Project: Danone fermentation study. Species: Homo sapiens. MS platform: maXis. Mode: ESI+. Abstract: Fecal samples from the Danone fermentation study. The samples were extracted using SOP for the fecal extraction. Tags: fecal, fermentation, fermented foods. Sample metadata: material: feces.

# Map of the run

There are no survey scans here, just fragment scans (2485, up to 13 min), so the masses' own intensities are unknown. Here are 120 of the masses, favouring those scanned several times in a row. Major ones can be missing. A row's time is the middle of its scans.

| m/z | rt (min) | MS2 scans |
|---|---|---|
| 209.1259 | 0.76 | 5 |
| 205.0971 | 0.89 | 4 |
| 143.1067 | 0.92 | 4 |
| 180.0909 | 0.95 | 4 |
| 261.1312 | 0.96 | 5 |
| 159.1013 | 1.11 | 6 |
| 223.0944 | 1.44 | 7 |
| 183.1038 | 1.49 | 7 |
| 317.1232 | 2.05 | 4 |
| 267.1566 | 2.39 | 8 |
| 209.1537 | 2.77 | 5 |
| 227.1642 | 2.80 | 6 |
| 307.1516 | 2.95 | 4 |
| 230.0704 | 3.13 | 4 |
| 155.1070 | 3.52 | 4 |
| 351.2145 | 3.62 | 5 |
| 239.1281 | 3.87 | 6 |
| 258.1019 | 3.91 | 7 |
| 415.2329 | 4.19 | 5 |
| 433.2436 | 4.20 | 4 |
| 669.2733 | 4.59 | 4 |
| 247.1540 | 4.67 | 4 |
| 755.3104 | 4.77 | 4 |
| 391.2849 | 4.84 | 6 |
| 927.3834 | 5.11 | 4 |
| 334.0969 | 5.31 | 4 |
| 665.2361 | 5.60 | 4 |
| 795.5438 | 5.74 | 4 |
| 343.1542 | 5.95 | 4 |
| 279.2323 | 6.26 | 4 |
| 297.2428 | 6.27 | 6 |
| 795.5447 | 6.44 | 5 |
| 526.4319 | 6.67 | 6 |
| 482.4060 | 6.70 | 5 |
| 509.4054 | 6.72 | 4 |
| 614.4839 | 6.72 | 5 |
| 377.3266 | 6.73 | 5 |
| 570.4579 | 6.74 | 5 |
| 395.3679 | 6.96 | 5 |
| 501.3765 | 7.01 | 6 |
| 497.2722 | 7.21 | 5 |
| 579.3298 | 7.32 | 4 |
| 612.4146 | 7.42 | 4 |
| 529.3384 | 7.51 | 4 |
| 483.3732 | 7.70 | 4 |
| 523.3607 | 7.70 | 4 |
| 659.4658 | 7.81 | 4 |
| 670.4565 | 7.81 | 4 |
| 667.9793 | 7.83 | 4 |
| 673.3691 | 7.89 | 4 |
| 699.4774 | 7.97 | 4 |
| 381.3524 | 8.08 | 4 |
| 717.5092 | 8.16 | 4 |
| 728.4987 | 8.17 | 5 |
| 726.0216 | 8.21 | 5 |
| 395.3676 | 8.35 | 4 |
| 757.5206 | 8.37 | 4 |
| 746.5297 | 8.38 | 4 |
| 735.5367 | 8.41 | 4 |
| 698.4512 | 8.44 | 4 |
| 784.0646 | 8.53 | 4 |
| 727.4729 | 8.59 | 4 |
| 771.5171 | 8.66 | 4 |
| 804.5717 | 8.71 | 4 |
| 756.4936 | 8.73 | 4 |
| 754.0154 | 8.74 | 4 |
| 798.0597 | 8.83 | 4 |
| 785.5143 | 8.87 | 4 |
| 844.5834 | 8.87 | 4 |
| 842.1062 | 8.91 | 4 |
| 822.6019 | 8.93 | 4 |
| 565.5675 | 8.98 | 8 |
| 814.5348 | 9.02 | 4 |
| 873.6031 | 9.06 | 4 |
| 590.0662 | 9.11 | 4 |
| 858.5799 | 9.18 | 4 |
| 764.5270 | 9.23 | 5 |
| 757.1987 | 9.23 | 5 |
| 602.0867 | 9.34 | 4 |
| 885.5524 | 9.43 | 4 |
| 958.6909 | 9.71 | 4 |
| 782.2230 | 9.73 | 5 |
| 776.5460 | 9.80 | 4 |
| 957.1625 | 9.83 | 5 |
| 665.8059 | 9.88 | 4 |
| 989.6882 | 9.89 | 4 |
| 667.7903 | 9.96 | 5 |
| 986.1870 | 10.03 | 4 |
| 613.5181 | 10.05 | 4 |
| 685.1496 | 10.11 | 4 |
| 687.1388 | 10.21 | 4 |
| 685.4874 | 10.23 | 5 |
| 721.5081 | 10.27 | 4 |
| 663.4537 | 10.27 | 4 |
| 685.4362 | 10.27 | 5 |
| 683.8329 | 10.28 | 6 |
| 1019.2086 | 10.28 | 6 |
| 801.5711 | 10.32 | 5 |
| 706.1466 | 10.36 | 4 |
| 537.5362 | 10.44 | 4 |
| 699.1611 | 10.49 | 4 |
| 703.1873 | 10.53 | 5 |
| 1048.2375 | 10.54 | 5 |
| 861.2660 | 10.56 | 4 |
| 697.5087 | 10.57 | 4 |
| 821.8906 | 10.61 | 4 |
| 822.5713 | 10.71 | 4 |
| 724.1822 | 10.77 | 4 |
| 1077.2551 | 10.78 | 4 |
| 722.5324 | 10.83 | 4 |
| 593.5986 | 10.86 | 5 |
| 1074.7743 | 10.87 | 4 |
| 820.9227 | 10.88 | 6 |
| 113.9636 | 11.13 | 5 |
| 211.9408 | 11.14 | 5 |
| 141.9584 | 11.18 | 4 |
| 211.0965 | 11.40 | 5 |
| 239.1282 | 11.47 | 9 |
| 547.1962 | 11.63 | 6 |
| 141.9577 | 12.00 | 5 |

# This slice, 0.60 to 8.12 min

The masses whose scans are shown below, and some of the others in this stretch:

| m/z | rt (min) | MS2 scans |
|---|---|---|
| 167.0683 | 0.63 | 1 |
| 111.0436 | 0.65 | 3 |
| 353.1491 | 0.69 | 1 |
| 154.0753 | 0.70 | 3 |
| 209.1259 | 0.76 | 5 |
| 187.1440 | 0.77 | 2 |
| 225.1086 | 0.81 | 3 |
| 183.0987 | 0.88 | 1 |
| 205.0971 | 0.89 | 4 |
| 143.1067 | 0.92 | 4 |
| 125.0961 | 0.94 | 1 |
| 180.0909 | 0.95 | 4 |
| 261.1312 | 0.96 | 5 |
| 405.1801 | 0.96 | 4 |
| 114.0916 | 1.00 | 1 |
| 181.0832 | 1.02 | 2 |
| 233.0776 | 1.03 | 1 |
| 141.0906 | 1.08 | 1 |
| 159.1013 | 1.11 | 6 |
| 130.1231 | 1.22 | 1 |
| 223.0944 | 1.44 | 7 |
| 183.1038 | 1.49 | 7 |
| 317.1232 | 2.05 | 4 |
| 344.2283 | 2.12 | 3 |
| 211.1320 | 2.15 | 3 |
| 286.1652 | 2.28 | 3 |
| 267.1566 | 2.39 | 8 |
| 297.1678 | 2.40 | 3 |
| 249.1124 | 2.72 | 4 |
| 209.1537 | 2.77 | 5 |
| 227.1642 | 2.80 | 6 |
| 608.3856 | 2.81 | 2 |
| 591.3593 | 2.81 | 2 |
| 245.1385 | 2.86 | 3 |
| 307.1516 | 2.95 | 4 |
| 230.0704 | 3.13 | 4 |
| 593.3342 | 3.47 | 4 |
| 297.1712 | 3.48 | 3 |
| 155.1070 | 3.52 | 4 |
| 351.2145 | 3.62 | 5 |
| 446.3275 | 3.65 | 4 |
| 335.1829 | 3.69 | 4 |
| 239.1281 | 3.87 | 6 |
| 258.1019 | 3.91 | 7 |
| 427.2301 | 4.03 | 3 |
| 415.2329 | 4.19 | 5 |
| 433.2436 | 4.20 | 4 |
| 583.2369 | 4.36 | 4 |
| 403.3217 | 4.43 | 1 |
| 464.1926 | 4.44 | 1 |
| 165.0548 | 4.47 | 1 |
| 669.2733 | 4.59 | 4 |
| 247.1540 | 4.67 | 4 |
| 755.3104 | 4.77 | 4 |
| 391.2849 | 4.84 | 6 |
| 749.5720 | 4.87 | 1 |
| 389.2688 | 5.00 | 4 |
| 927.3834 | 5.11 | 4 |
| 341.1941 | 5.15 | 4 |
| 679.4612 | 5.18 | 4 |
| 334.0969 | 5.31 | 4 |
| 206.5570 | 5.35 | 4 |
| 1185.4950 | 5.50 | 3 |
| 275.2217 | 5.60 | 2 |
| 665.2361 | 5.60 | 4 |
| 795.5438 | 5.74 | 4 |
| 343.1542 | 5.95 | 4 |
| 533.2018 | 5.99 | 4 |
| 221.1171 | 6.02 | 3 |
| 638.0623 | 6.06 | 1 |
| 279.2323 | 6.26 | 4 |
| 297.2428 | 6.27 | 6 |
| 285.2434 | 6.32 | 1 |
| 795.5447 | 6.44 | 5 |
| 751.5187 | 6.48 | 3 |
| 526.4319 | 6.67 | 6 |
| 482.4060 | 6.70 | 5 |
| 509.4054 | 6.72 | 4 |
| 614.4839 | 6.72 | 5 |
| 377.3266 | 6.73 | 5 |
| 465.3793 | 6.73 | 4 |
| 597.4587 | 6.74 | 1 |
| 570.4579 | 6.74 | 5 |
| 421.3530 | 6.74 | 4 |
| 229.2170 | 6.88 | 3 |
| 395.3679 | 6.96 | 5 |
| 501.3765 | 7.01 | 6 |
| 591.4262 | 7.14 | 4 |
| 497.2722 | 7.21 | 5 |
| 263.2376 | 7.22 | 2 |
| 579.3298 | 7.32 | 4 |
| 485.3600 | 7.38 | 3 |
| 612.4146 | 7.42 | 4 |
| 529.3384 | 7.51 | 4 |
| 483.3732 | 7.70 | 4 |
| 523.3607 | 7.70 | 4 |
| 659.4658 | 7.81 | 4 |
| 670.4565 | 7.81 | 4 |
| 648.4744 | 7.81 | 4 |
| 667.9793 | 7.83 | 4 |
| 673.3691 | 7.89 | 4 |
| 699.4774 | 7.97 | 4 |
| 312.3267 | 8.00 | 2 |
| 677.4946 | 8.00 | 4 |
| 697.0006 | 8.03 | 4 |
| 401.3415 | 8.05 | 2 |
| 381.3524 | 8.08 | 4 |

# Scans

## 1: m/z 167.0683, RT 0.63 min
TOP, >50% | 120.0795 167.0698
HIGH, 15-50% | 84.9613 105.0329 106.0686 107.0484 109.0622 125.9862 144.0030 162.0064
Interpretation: Reads as inorganic or metal-containing ion. This scan alone may not settle the call.

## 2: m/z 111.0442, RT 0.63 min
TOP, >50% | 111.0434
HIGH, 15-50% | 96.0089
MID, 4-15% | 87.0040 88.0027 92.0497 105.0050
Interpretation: Tentative composition C6H7O2+. This scan alone may not settle the call.

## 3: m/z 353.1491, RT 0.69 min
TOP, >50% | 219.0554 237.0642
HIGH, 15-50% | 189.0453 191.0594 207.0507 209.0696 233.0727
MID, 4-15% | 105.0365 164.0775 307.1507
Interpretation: Tentative composition C20H21N2O4+. This scan alone may not settle the call.

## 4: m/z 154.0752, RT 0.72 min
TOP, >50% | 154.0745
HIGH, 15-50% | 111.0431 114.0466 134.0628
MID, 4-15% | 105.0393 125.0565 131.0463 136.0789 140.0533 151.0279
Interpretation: No annotation.

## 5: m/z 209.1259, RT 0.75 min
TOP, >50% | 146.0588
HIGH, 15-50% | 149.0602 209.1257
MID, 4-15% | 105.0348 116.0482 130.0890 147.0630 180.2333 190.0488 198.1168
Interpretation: Tentative composition C9H18N2NaO2+. Another ion of the same compound would help confirm this.

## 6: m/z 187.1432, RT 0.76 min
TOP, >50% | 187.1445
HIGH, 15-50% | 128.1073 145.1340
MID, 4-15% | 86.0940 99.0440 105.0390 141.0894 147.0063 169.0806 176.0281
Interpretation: Small ions: 145.1340 C7H17N2O+, 128.1073 C7H14NO+, 99.0440 C5H7O2+.

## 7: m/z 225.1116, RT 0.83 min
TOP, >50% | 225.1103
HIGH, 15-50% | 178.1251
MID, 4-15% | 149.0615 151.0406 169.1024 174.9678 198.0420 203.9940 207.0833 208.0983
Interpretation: Unassigned.

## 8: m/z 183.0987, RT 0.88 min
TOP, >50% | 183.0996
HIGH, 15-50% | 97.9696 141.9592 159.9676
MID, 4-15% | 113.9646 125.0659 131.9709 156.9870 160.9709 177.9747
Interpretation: Reads as inorganic or metal-containing ion. This scan alone may not settle the call.

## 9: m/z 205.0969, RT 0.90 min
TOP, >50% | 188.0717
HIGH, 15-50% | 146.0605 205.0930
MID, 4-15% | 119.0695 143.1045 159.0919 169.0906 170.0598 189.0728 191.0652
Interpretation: [M+H]+ of C11H12N2O2, probably Tryptophan, NC(Cc1c[nH]c2ccccc12)C(=O)O. This scan alone may not settle the call.
Peak assignments: 188.0717 C11H10NO2+ (loss of NH3) | 170.0598 C11H8NO+ (loss of H2O + NH3) | 159.0919 C10H11N2+ tryptophan immonium | 146.0605 C9H8NO+ (loss of C2H5NO)
Ranked candidates for C11H12N2O2 [M+H]+: Tryptophan, NC(Cc1c[nH]c2ccccc12)C(=O)O: 87% | something else: 13%

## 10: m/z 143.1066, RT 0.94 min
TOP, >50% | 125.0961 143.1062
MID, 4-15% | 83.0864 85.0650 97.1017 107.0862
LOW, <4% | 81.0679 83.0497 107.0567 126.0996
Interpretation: Ion C8H15O2+, likely [M+H]+ of C8H14O2; structure open.
Peak assignments: 143.1062 precursor | 125.0961 C8H13O+ (loss of H2O) | 107.0862 C8H11+ (loss of 2 H2O) | 97.1017 C7H13+ (loss of CH2O2) | 85.0650 C5H9O+ (loss of C3H6O) | 83.0864 C6H11+ (loss of C2H4O2) | 83.0497 C5H7O+ (loss of C3H8O)

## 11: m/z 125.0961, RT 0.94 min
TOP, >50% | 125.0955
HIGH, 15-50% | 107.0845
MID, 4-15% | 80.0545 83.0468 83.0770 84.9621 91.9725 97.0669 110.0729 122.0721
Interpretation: Tentative composition C8H13O+.

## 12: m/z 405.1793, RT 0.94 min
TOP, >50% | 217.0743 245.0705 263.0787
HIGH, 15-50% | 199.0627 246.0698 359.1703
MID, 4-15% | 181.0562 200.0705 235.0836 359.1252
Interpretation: Tentative composition C24H25N2O4+. This scan alone may not settle the call.
Peak assignments: 245.0705 C16H9N2O+ | 235.0836 C12H13NO4+• | 217.0743 C12H11NO3+• | 200.0705 C12H10NO2+ | 199.0627 C12H9NO2+•

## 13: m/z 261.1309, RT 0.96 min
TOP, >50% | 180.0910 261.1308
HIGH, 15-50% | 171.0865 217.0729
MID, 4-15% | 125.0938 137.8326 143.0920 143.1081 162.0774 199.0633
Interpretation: Tentative composition C10H22NaO6+. Another ion of the same compound would help confirm this.

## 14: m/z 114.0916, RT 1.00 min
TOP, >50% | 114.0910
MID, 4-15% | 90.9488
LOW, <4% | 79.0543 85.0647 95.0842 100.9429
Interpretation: Tentative composition C6H12NO+.

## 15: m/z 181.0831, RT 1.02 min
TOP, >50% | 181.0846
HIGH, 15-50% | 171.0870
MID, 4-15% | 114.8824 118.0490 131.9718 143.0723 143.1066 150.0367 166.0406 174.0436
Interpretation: Unassigned.

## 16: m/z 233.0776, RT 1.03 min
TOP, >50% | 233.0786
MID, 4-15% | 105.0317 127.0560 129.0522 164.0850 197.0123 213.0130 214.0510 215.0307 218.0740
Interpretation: Tentative composition C11H14NaO4+. This scan alone may not settle the call.

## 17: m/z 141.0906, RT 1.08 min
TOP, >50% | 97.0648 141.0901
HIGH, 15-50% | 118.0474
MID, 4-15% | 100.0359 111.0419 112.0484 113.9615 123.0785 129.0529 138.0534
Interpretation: Ion formula C8H13O2+; adduct and structure open. This scan alone may not settle the call.
Peak assignments: 141.0901 precursor | 97.0648 C6H9O+ (loss of C2H4O)

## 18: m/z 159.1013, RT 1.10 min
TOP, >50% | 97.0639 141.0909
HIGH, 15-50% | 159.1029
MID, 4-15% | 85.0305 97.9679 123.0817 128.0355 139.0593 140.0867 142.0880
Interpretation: Ion C8H15O3+, likely [M+H]+ of C8H14O3; structure open. This scan alone may not settle the call.
Peak assignments: 159.1029 precursor | 141.0909 C8H13O2+ (loss of H2O) | 97.0639 C6H9O+ (loss of C2H6O2)

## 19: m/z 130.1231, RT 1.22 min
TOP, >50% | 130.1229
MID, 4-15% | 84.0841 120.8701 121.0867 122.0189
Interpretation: Tentative composition C7H16NO+. This scan alone may not settle the call.

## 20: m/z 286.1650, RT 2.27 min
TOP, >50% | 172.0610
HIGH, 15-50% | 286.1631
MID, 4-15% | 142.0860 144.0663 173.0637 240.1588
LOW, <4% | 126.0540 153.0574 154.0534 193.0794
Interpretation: Ion C14H24NO5+, likely [M+H]+ of C14H23NO5; structure open.
Peak assignments: 286.1631 precursor | 240.1588 C13H22NO3+ (loss of CH2O2) | 172.0610 C7H10NO4+ | 144.0663 C6H10NO3+ | 142.0860 C7H12NO2+

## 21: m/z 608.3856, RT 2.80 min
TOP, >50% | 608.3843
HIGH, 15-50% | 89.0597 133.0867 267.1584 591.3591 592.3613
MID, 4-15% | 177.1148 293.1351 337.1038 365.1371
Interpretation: Ion formula C26H58NO14+; adduct and structure open.
Peak assignments: 608.3843 precursor | 591.3591 C26H55O14+ (loss of NH3) | 267.1584 C15H23O4+ | 177.1148 C11H15NO+• | 133.0867 C6H13O3+ | 89.0597 C4H9O2+

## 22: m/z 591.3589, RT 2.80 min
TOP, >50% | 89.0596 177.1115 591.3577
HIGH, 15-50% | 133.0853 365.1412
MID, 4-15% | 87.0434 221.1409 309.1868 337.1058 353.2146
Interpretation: [M+H]+ of C26H54O14, probably HO-PEG13-OH, OCCOCCOCCOCCOCCOCCOCCOCCOCCOCCOCCOCCOCCO.
Peak assignments: 591.3577 precursor | 177.1115 C8H17O4+ | 133.0853 C6H13O3+ | 89.0596 C4H9O2+ | 87.0434 C4H7O2+
Ranked candidates for C26H54O14 [M+H]+: HO-PEG13-OH, OCCOCCOCCOCCOCCOCCOCCOCCOCCOCCOCCOCCOCCO: 83% | something else: 17%

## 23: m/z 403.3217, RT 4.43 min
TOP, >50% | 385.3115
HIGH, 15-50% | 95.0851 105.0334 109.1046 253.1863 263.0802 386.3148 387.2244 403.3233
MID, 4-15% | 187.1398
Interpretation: Mass differences fit H2O to 385.3115. Formula candidates: C26H43O3+, score 0.59. Assuming C26H43O3+: assigned product ions: 385.3115 C26H41O2+, 105.0334 C7H5O+, 95.0851 C7H11+.

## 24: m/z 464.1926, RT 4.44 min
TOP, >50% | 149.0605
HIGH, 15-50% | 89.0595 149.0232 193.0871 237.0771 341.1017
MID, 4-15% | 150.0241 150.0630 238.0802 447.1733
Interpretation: Ion C23H30NO9+, likely [M+NH4]+ of C23H26O9; structure open. This scan alone may not settle the call.
Peak assignments: 149.0605 C9H9O2+ | 149.0232 C8H5O3+ | 89.0595 C4H9O2+

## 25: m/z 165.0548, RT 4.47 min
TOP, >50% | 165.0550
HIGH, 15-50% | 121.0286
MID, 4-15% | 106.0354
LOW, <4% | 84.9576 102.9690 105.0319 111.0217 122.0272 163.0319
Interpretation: Ion formula C9H9O3+; adduct and structure open. This scan alone may not settle the call.
Peak assignments: 165.0550 precursor | 121.0286 C7H5O2+ (loss of C2H4O)

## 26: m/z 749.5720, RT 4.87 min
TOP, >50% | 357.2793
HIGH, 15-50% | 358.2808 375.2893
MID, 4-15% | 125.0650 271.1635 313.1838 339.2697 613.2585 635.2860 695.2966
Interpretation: Ion formula C48H77O6+; adduct and structure open.
Peak assignments: 375.2893 C24H39O3+ | 357.2793 C24H37O2+

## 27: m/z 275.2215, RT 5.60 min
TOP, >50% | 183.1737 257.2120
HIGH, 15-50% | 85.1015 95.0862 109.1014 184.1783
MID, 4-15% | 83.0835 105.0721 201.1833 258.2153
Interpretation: Likely the lipid MG 12:0 (C15H30O4, [M+H]+).
Peak assignments: 257.2120 C15H29O3+ (loss of H2O) | 183.1737 C12H23O+ (loss of C3H8O3) | 109.1014 C8H13+ | 95.0862 C7H11+ | 85.1015 C6H13+

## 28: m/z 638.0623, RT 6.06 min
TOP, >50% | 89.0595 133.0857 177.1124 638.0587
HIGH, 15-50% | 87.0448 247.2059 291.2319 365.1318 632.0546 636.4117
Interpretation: Level 4: C24H19BrF3N7O6 | [M+H]+.
Peak assignments: 638.0587 precursor | 87.0448 C4H7O2+

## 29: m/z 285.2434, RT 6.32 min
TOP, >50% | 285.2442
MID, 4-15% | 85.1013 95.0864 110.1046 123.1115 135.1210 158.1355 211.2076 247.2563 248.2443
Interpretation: Small ions: 85.1013 C6H13+.

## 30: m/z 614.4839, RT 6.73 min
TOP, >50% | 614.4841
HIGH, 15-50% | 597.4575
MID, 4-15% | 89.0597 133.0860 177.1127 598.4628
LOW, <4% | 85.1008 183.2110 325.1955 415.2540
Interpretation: Tentatively CCCCCCCCCCCCCOCCOCCOCCOCCOCCOCCOCCOCCOCCO or a related isomer (C31H64O10, [M+NH4]+).
Peak assignments: 614.4841 precursor | 597.4575 C31H65O10+ (loss of NH3) | 415.2540 C18H39O10+ | 183.2110 C13H27+ | 177.1127 C8H17O4+ | 133.0860 C6H13O3+ | 89.0597 C4H9O2+ | 85.1008 C6H13+
Ranked candidates for C31H64O10 [M+NH4]+: CCCCCCCCCCCCCOCCOCCOCCOCCOCCOCCOCCOCCOCCO: 37% | CC(C)CCCCCCCCCCOCCOCCOCCOCCOCCOCCOCCOCCOCCO: 6% | CCCCCCCCCCC(C)COCCOCCOCCOCCOCCOCCOCCOCCOCCO: 4% | something else: 53%

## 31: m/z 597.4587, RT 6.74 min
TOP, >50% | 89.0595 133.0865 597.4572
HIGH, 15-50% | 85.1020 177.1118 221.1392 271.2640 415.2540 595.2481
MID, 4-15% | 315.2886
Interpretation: Appears at about the same time as scan 30, and together they fit one molecule, C31H64O10, as [M+NH4]+ there and [M+H]+ here. So this ion is probably C31H65O10+.
Peak assignments: 597.4572 precursor | 415.2540 C18H39O10+ | 315.2886 C19H39O3+ | 271.2640 C17H35O2+ | 221.1392 C10H21O5+ | 177.1118 C8H17O4+ | 133.0865 C6H13O3+ | 89.0595 C4H9O2+ | 85.1020 C6H13+
Ranked candidates for C31H64O10 [M+H]+: CCCCCCCCCCCCCOCCOCCOCCOCCOCCOCCOCCOCCOCCO: 26% | CC(C)CCCCCCCCCCOCCOCCOCCOCCOCCOCCOCCOCCOCCO: 4% | CCCCCCCCCCC(C)COCCOCCOCCOCCOCCOCCOCCOCCOCCO: 3% | something else: 67%

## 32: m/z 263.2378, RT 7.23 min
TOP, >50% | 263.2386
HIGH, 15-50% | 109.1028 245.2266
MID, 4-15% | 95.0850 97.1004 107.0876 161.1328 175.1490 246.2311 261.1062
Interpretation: Ion formula C18H31O+; adduct and structure open.
Peak assignments: 263.2386 precursor | 245.2266 C18H29+ (loss of H2O) | 175.1490 C13H19+ (loss of C5H12O) | 161.1328 C12H17+ | 97.1004 C7H13+ | 95.0850 C7H11+

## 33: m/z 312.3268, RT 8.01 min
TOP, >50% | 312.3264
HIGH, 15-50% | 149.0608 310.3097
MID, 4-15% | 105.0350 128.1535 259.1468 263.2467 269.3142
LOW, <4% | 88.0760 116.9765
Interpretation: Ion formula C20H42NO+; adduct and structure open. This scan alone may not settle the call.

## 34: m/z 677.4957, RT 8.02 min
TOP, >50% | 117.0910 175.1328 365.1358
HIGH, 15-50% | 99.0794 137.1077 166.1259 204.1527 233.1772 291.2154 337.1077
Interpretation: Small ions: 137.1077 C8H13N2+, 117.0910 C6H13O2+.

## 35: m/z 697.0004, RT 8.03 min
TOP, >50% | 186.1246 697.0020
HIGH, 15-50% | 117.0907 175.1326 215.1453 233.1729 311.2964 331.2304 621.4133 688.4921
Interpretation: Small ions: 117.0907 C6H13O2+.

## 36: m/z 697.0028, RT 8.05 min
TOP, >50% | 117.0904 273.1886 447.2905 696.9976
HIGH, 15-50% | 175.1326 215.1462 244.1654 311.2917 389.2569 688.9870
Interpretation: Unknown.

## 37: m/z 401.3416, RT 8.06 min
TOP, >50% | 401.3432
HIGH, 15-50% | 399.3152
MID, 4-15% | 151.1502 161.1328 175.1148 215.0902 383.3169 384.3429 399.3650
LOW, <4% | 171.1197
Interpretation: Tentative composition C27H45O2+.

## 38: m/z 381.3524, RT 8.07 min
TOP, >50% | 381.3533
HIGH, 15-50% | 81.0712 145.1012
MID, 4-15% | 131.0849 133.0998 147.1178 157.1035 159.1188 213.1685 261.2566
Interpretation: Tentative composition C28H45+. This scan alone may not settle the call.

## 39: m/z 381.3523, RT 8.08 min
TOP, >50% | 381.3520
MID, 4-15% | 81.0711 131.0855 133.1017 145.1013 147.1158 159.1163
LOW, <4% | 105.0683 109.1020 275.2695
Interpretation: Ion C28H45+, likely [M+H-2H2O]+ of C28H48O2; structure open.
Peak assignments: 381.3520 precursor | 159.1163 C12H15+ | 145.1013 C11H13+ | 133.1017 C10H13+ | 131.0855 C10H11+ | 109.1020 C8H13+
Ranked candidates for C28H48O2 [M+H-2H2O]+: CC(C)C(C)CCC(C)C1CCC2C3C(O)C=C4CC(O)CCC4(C)C3CCC12C: 10% | something else: 90%

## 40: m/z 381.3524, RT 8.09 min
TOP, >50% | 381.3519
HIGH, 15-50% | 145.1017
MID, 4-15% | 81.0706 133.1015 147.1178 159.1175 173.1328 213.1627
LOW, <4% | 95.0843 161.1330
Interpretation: Ion C28H45+, likely [M+H-2H2O]+ of C28H48O2; structure open.
Peak assignments: 381.3519 precursor | 173.1328 C13H17+ | 161.1330 C12H17+ | 159.1175 C12H15+ | 147.1178 C11H15+ | 145.1017 C11H13+ | 133.1015 C10H13+ | 81.0706 C6H9+
Ranked candidates for C28H48O2 [M+H-2H2O]+: CC(C)C(C)CCC(C)C1CCC2C3C(O)C=C4CC(O)CCC4(C)C3CCC12C: 10% | something else: 90%

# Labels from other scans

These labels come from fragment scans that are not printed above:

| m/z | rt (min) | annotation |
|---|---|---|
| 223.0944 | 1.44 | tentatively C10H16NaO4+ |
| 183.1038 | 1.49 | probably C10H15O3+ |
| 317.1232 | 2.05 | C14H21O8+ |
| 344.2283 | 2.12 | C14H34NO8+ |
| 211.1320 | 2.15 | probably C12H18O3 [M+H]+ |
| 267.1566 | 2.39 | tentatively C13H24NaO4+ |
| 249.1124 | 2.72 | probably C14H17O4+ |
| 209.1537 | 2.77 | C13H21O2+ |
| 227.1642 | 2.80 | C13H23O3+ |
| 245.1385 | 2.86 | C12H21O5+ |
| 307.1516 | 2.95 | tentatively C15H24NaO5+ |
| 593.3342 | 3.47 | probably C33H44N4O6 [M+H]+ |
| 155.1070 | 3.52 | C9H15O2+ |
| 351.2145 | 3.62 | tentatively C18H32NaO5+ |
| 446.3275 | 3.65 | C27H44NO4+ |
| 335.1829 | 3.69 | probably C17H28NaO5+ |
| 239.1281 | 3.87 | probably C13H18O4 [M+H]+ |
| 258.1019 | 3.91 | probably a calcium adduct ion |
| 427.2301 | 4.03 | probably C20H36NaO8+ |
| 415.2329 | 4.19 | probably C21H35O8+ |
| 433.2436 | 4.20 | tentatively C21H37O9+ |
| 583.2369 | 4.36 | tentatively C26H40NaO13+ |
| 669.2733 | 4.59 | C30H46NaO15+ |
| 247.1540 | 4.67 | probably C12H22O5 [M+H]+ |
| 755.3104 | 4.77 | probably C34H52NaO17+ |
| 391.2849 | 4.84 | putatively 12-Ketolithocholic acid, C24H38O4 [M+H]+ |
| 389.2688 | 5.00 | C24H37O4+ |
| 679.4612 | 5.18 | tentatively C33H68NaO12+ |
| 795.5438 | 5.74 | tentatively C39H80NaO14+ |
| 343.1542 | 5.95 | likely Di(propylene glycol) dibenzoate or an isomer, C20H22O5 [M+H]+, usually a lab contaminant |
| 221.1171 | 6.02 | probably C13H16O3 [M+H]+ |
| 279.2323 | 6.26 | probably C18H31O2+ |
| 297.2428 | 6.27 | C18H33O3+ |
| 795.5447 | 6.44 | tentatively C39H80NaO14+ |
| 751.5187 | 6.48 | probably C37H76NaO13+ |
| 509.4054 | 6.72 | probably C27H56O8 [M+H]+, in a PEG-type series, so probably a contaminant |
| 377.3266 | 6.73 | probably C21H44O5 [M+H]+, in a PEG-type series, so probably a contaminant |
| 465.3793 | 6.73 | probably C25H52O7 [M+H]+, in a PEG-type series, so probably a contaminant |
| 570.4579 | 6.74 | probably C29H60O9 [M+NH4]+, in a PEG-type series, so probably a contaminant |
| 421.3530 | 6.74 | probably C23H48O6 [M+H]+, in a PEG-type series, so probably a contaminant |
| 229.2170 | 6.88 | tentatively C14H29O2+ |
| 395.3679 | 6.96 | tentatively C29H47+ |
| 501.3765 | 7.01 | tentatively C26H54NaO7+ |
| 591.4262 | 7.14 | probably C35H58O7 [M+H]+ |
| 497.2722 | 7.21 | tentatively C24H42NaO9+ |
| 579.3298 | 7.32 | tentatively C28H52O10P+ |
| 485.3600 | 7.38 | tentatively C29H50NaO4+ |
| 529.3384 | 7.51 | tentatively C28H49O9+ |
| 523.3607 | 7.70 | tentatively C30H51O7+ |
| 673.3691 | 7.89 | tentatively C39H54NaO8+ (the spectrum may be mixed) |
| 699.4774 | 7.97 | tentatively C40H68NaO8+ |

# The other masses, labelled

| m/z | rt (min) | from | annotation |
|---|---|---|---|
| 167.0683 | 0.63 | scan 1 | probably an inorganic or metal-containing ion |
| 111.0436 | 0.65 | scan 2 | tentatively C6H7O2+ |
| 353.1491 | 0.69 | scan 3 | tentatively C20H21N2O4+ |
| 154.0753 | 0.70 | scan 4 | not assigned |
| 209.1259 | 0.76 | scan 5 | tentatively C9H18N2NaO2+ |
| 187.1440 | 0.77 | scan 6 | not assigned |
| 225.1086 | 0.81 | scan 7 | not assigned |
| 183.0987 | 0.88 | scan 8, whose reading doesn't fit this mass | not assigned |
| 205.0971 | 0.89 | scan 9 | likely Tryptophan, C11H12N2O2 [M+H]+ |
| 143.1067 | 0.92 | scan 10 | probably C8H14O2 [M+H]+ |
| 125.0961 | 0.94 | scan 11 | tentatively C8H13O+ |
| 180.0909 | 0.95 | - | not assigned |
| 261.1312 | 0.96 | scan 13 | tentatively C10H22NaO6+ |
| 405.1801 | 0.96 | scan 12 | tentatively C24H25N2O4+ |
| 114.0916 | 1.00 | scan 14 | tentatively C6H12NO+ |
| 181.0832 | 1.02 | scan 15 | not assigned |
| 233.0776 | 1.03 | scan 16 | tentatively C11H14NaO4+ |
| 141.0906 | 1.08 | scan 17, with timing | probably [M+H-H2O]+ of the molecule that gives 159.1013 (C8H14O3) |
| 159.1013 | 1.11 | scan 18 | probably C8H14O3 [M+H]+ |
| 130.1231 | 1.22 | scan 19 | tentatively C7H16NO+ |
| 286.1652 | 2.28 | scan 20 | probably C14H23NO5 [M+H]+ |
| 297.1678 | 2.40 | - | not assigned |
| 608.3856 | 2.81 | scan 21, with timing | probably [M+NH4]+ of the molecule that gives 591.3593 (likely HO-PEG13-OH), usually a lab contaminant |
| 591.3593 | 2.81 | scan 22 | likely HO-PEG13-OH, C26H54O14 [M+H]+, usually a lab contaminant |
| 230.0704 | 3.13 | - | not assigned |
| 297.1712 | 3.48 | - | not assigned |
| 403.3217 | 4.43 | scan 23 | not assigned |
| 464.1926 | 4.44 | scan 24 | probably C23H26O9 [M+NH4]+ |
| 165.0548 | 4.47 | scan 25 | probably C9H9O3+ |
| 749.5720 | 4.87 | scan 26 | C48H77O6+ |
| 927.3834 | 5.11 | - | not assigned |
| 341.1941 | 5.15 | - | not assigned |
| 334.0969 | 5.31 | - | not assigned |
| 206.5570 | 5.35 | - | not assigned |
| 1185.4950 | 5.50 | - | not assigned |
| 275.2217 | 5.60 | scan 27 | likely MG 12:0, C15H30O4 [M+H]+ |
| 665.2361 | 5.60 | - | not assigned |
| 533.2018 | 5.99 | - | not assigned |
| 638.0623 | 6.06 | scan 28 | probably C24H19BrF3N7O6 [M+H]+ |
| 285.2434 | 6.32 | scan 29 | not assigned |
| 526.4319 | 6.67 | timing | probably [M+NH4]+ of the molecule that gives 509.4054 (C27H56O8), in a PEG-type series, so probably a contaminant |
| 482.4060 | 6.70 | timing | probably [M+NH4]+ of the molecule that gives 465.3793 (C25H52O7), in a PEG-type series, so probably a contaminant |
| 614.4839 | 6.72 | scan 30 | tentatively CCCCCCCCCCCCCOCCOCCOCCOCCOCCOCCOCCOCCOCCO or an isomer, C31H64O10 [M+NH4]+, usually a lab contaminant |
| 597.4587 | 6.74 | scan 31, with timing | probably [M+H]+ of the molecule that gives 614.4839 (tentatively CCCCCCCCCCCCCOCCOCCOCCOCCOCCOCCOCCOCCOCCO or an isomer), usually a lab contaminant |
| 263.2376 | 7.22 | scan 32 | C18H31O+ |
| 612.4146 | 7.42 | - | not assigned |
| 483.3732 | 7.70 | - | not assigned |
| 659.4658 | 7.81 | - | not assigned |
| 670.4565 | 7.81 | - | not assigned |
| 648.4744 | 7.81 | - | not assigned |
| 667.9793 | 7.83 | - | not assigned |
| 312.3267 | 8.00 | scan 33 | probably C20H42NO+ |
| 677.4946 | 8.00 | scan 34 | not assigned |
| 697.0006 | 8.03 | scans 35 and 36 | not assigned |
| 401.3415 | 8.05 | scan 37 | tentatively C27H45O2+ |
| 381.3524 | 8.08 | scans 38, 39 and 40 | probably C28H48O2 [M+H-2H2O]+ |

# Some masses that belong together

- At 1.11 min, 2 masses probably come from one molecule, C8H14O3: 159.1013 [M+H]+ and 141.0906 [M+H-H2O]+.
- At 2.81 min, 2 masses probably come from one molecule, likely HO-PEG13-OH (C26H54O14), usually a lab contaminant: 591.3593 [M+H]+ and 608.3856 [M+NH4]+.
- At 6.72 min, 2 masses probably come from one molecule, C27H56O8, in a PEG-type series, so probably a contaminant: 509.4054 [M+H]+ and 526.4319 [M+NH4]+.
- At 6.72 min, 2 masses probably come from one molecule, tentatively CCCCCCCCCCCCCOCCOCCOCCOCCOCCOCCOCCOCCOCCO or an isomer (C31H64O10), usually a lab contaminant: 614.4839 [M+NH4]+ and 597.4587 [M+H]+.
- At 6.73 min, 2 masses probably come from one molecule, C25H52O7, in a PEG-type series, so probably a contaminant: 465.3793 [M+H]+ and 482.4060 [M+NH4]+.